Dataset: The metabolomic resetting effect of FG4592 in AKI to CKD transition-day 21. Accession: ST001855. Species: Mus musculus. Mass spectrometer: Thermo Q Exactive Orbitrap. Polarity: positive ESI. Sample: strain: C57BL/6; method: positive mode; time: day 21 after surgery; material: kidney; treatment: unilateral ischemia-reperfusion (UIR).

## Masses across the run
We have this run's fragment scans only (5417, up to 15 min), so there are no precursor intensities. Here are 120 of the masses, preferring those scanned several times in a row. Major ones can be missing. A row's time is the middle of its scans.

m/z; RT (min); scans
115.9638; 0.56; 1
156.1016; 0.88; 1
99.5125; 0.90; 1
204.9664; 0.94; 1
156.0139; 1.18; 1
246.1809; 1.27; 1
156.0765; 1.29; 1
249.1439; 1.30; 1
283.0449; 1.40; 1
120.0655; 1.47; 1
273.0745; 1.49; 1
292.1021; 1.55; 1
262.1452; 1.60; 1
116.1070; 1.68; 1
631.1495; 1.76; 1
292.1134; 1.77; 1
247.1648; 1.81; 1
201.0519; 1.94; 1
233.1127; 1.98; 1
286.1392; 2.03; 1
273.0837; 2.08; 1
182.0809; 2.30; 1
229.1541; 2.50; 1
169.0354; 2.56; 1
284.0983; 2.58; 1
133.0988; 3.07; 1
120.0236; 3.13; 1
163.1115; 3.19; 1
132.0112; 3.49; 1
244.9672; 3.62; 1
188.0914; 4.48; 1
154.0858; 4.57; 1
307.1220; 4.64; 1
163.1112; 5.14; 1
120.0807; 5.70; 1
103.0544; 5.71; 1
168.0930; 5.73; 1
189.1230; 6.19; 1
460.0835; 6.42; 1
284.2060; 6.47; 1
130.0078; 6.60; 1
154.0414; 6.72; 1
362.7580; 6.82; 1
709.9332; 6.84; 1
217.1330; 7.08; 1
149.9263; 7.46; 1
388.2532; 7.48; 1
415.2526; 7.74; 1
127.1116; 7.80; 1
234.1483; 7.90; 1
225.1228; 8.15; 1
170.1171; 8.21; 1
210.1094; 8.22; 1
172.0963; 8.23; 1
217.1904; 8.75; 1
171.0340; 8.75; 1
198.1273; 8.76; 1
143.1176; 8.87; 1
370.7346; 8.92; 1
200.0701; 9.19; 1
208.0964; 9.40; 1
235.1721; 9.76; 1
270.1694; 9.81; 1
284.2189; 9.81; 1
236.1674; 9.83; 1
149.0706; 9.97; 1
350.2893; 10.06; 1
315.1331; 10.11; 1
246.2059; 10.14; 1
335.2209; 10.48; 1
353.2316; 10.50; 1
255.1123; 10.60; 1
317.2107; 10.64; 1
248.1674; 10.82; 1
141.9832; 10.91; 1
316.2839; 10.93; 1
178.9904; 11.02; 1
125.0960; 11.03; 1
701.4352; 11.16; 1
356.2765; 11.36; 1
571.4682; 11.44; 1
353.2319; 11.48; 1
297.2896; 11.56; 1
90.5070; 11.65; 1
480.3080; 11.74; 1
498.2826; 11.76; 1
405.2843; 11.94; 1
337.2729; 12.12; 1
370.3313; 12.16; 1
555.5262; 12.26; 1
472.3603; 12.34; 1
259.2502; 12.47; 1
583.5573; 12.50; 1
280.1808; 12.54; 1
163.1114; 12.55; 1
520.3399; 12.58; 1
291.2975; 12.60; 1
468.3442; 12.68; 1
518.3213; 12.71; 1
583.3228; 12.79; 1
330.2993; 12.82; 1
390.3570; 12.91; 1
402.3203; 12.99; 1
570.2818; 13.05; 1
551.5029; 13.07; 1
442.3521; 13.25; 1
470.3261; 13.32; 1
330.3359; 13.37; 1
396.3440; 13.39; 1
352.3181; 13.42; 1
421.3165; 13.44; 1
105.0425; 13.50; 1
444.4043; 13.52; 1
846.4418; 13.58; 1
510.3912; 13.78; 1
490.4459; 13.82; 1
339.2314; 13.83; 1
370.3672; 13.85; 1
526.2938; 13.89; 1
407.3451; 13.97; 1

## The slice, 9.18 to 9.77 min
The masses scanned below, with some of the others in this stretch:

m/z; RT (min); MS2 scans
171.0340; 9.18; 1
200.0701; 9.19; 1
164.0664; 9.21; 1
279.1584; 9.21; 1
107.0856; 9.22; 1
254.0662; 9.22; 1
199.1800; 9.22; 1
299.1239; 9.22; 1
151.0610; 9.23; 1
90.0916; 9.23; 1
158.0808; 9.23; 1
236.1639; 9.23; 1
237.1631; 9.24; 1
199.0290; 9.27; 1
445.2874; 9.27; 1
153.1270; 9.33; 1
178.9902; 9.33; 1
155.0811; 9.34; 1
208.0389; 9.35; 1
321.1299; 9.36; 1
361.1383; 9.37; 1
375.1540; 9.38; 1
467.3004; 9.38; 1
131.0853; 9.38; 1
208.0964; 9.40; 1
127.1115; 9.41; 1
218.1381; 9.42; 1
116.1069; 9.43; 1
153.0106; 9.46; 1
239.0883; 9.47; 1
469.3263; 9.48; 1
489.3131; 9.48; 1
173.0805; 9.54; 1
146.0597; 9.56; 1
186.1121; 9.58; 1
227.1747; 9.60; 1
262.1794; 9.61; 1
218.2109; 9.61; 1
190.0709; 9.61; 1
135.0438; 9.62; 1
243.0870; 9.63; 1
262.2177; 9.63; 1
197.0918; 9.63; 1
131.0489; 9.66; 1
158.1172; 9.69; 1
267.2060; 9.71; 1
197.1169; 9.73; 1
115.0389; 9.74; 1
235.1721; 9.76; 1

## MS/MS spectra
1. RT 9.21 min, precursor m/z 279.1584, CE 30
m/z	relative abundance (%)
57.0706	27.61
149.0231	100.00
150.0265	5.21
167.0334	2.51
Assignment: [M+H]+ of C16H22O4; a weak lead is Dibutyl phthalate, CCCCOC(=O)c1ccccc1C(=O)OCCCC or something close to it. Likely class: Benzene and substituted derivatives.
Assigned peaks:
  57.0706 = C4H9+
  149.0231 = C8H5O3+ (C8H18O lost)

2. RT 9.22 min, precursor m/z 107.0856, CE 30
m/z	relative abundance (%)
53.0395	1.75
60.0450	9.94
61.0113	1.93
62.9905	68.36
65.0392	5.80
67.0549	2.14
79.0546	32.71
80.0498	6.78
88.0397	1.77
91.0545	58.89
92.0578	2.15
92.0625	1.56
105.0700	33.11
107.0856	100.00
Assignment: Ion formula C8H11+; adduct and structure open.

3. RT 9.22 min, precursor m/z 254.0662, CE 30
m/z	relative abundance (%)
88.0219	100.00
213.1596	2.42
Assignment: Likely formula C12H15NOS2 ([M+H]+, ion C12H16NOS2+).
Assigned peaks:
  88.0219 = C3H6NS+ (C9H10OS lost)
Candidates for C12H15NOS2 [M+H]+, with the chance of each:
  Cc1ccc(C(=O)CSC(=S)N(C)C)cc1 (in silico): 15%
  not listed: 85%

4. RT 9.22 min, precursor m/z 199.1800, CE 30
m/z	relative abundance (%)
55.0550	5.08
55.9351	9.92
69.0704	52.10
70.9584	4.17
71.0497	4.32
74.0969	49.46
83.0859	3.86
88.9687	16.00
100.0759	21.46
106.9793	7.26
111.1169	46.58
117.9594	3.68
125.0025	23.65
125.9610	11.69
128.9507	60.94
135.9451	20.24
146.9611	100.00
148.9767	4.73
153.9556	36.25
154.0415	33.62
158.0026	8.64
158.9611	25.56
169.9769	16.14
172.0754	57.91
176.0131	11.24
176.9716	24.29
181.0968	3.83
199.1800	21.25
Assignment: Tentative composition C11H23N2O+. This scan alone may not settle the call. Some main peaks are unassigned, so the spectrum may be mixed. The spectrum may be mixed.

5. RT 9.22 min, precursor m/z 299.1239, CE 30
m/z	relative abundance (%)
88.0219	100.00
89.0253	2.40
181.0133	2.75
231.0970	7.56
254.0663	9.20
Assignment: Formula candidates: C14H23N2OS2+, score 0.22.

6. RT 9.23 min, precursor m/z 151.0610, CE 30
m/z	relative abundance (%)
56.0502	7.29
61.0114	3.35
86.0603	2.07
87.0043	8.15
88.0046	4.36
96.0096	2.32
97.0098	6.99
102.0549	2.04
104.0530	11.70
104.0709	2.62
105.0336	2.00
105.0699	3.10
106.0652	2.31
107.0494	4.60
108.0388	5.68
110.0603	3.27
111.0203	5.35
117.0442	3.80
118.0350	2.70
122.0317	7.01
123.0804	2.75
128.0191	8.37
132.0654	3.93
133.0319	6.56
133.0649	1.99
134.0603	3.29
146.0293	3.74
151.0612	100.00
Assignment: Tentative composition C6H7N4O+. The call may need more than this one scan. The spectrum may be mixed.

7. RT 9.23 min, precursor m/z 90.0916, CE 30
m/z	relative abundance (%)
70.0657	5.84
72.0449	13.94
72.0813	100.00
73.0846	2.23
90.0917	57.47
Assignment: Likely Dimethylethanolamine, CN(C)CCO (C4H11NO, [M+H]+). Likely class: Organonitrogen compounds. The spectrum may be mixed.
Assigned peaks:
  72.0813 = C4H10N+ (H2O lost)
  90.0917 = C4H12NO+ (precursor)
Candidates for C4H11NO [M+H]+, with the chance of each:
  Dimethylethanolamine, CN(C)CCO: 77%
  not listed: 23%

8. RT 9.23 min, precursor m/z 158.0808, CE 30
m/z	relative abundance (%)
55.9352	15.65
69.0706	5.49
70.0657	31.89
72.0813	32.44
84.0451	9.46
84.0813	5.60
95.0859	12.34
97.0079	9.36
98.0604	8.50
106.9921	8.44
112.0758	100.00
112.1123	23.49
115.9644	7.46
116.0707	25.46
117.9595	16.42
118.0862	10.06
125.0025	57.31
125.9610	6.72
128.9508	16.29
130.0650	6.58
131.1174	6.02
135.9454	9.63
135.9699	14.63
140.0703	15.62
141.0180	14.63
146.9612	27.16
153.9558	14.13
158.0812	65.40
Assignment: Likely N-acetylproline, CC(=O)N1CCCC1C(=O)O (C7H11NO3, [M+H]+). The spectrum may be mixed.
Assigned peaks:
  69.0706 = C5H9+ (C2H3NO3 lost)
  70.0657 = C4H8N+ pyrrolinium (proline/pyrrolidine immonium)
  72.0813 = C4H10N+ (C3H2O3 lost)
  84.0451 = C4H6NO+ (C3H6O2 lost)
  84.0813 = C5H10N+ (C2H2O3 lost)
  98.0604 = C5H8NO+ (C2H4O2 lost)
  112.0758 = C6H10NO+ (CH2O2 lost)
  116.0707 = C5H10NO2+ (C2H2O lost)
  140.0703 = C7H10NO2+ (H2O lost)
  158.0812 = C7H12NO3+ (precursor)
Candidates for C7H11NO3 [M+H]+, with the chance of each:
  N-acetylproline, CC(=O)N1CCCC1C(=O)O: 73%
  not listed: 27%

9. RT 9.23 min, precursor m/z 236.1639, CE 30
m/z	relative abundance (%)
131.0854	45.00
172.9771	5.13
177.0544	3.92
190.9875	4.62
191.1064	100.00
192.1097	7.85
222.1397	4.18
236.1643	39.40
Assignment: Precursor loses C2H7N to 191.1064. Formula candidates: C14H22NO2+, score 0.84. If right, neutral C14H21NO2, [M+H]+. Under C14H22NO2+: assigned ions: 191.1064 C12H15O2+, 131.0854 C10H11+.

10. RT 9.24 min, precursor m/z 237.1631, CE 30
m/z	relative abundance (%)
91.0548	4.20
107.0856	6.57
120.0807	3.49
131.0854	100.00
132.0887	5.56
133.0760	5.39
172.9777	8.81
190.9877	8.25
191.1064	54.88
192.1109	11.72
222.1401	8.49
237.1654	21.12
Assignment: Tentative composition C18H21+. The call may need more than this one scan.
Assigned peaks:
  91.0548 = C7H7+ (C11H14 lost)
  107.0856 = C8H11+ (C10H10 lost)
  131.0854 = C10H11+ (C8H10 lost)
  237.1654 = C18H21+ (precursor)
Candidates, with the chance of each:
  1,1-bis(3,5-dimethylphenyl)ethanol, Cc1cc(C)cc(C(C)(O)c2cc(C)cc(C)c2)c1 as [M+H-H2O]+: 6%
  4-[1-(3,4-dimethylphenyl)ethenyl]-1,2-dimethylbenzene, C=C(c1ccc(C)c(C)c1)c1ccc(C)c(C)c1 as [M+H]+: 4%
  1-[1-(3,5-dimethylphenyl)ethenyl]-3,5-dimethylbenzene, C=C(c1cc(C)cc(C)c1)c1cc(C)cc(C)c1 as [M+H]+: 3%
  not listed: 87%

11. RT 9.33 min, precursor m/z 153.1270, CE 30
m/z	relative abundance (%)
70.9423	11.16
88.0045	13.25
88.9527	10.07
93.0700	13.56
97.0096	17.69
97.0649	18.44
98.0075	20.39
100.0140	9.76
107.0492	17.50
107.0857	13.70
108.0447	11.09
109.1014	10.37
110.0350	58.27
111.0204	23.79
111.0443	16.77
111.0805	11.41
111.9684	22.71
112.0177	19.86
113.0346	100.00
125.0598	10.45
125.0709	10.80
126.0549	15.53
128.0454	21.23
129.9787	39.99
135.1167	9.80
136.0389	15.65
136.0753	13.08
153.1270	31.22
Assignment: Ion formula C10H17O+; adduct and structure open. The spectrum may be mixed.

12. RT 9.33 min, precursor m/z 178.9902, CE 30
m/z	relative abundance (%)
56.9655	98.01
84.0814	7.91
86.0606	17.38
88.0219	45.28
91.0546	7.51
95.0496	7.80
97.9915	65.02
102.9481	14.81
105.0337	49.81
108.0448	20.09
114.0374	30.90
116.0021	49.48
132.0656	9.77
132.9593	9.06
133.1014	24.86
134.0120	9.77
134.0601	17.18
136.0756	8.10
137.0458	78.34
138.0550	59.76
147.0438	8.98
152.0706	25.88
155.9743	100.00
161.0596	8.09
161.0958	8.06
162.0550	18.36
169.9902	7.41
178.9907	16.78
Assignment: No annotation. The spectrum may be mixed.

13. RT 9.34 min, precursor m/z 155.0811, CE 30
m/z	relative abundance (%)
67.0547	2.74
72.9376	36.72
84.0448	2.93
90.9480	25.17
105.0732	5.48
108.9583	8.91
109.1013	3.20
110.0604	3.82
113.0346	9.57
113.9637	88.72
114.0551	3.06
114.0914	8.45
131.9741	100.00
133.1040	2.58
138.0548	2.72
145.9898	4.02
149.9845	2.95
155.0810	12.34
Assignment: Likely inorganic or metal-containing ion. This scan alone may not settle the call. The spectrum may be mixed.

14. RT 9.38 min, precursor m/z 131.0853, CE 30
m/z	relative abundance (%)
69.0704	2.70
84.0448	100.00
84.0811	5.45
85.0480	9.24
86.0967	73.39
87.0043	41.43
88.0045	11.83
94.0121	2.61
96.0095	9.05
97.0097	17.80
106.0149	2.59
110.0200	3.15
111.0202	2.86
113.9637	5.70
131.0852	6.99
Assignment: No confident match or formula. The spectrum may be mixed.

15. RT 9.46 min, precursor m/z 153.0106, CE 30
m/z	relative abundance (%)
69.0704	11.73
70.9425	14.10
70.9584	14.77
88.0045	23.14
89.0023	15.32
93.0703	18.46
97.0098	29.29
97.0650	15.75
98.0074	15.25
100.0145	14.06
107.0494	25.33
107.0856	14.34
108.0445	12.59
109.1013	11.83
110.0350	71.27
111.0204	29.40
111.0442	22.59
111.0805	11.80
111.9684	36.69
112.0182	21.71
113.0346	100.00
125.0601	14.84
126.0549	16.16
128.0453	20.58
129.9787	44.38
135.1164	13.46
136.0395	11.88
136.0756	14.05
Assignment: No annotation. The spectrum may be mixed.

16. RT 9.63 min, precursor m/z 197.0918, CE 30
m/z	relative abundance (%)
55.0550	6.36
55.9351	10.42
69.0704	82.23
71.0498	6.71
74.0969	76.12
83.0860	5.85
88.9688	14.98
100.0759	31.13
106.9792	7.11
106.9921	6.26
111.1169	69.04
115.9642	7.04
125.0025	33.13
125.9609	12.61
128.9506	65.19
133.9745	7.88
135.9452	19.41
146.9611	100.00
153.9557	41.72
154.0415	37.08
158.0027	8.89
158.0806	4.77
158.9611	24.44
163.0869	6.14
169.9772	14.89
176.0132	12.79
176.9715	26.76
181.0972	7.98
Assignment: Fragments with one fitting formula: 100.0759 C5H10NO+, 83.0860 C6H11+, 74.0969 C4H12N+, 71.0498 C4H7O+, 69.0704 C5H9+, 55.0550 C4H7+. The spectrum may be mixed.

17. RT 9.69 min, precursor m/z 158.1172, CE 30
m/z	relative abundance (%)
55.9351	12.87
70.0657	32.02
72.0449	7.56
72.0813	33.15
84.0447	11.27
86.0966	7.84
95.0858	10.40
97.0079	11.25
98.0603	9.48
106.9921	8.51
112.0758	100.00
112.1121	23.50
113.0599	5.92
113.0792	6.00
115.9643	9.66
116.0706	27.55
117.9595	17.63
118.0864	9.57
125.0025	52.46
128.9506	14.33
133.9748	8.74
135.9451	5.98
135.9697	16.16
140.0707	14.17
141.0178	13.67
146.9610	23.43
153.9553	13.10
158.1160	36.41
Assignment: Likely formula C8H15NO2 ([M+H]+, ion C8H16NO2+).
Assigned peaks:
  70.0657 = C4H8N+ (C4H8O2 lost)
  72.0449 = C3H6NO+ (C5H10O lost)
  72.0813 = C4H10N+ (C4H6O2 lost)
  84.0447 = C4H6NO+ (C4H10O lost)
  86.0966 = C5H12N+ (C3H4O2 lost)
  95.0858 = C7H11+ (CH5NO2 lost)
  98.0603 = C5H8NO+ (C3H8O lost)
  112.0758 = C6H10NO+ (C2H6O lost)
  112.1121 = C7H14N+ (CH2O2 lost)
  113.0599 = C6H9O2+ (C2H7N lost)
  116.0706 = C5H10NO2+ (C3H6 lost)
  118.0864 = C5H12NO2+ (C3H4 lost)
  158.1160 = C8H16NO2+ (precursor)

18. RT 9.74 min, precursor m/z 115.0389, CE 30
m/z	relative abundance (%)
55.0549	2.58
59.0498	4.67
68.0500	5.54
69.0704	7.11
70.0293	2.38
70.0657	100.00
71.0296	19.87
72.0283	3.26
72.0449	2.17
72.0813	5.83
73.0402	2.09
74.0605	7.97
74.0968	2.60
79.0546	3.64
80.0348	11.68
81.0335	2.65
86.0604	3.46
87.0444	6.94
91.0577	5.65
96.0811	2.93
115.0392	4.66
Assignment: Fragments with one fitting formula: 87.0444 C4H7O2+. The spectrum may be mixed.

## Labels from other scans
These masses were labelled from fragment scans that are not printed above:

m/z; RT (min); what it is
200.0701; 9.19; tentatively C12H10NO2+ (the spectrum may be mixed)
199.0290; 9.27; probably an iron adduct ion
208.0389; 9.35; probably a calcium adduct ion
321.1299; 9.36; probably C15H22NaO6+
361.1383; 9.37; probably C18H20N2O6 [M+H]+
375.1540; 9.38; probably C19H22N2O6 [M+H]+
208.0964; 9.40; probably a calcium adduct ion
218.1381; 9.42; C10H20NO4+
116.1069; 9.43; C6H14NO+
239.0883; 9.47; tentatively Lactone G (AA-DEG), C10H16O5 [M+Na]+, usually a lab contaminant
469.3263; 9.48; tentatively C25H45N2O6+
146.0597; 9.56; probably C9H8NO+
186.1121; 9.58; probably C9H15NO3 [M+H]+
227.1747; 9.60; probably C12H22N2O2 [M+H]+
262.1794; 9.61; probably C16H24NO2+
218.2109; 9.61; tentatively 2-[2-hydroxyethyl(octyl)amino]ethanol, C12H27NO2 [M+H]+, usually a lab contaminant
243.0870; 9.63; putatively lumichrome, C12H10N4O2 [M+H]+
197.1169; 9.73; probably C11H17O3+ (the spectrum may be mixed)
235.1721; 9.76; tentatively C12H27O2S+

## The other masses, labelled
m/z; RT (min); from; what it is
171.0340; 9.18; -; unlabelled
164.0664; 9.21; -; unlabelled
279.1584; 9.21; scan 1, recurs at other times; tentatively Dibutyl phthalate or an isomer, C16H22O4 [M+H]+, usually a lab contaminant (perhaps background, or a peak's tail)
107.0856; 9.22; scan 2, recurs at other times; probably C8H11+ (perhaps background, or a peak's tail)
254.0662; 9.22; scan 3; probably C12H15NOS2 [M+H]+
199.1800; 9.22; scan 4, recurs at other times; tentatively C11H23N2O+ (the spectrum may be mixed) (perhaps background, or a peak's tail)
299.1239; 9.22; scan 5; unlabelled
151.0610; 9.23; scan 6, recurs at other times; tentatively C6H7N4O+ (the spectrum may be mixed) (perhaps background, or a peak's tail)
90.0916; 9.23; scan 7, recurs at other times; likely Dimethylethanolamine, C4H11NO [M+H]+ (the spectrum may be mixed) (perhaps background, or a peak's tail)
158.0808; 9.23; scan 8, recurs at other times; likely N-acetylproline, C7H11NO3 [M+H]+ (the spectrum may be mixed) (perhaps background, or a peak's tail)
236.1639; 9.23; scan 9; unlabelled
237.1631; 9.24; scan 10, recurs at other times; tentatively C18H21+ (perhaps background, or a peak's tail)
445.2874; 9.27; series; probably an ethoxylated polymer, in a series 44.026 Da apart in neutral mass
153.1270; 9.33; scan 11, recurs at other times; probably C10H17O+ (the spectrum may be mixed) (perhaps background, or a peak's tail)
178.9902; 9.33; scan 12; unlabelled
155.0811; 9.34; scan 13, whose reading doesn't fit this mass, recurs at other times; unlabelled (perhaps background, or a peak's tail)
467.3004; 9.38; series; probably an ethoxylated polymer, in a series 44.026 Da apart in neutral mass
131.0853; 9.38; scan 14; unlabelled
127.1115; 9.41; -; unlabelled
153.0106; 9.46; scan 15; unlabelled
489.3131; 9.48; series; probably an ethoxylated polymer, in a series 44.026 Da apart in neutral mass
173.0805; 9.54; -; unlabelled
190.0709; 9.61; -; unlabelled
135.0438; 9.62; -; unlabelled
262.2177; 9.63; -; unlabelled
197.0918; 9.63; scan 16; unlabelled
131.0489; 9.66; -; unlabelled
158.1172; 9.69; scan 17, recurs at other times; probably C8H15NO2 [M+H]+ (perhaps background, or a peak's tail)
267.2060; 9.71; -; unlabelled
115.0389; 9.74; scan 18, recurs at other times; unlabelled (perhaps background, or a peak's tail)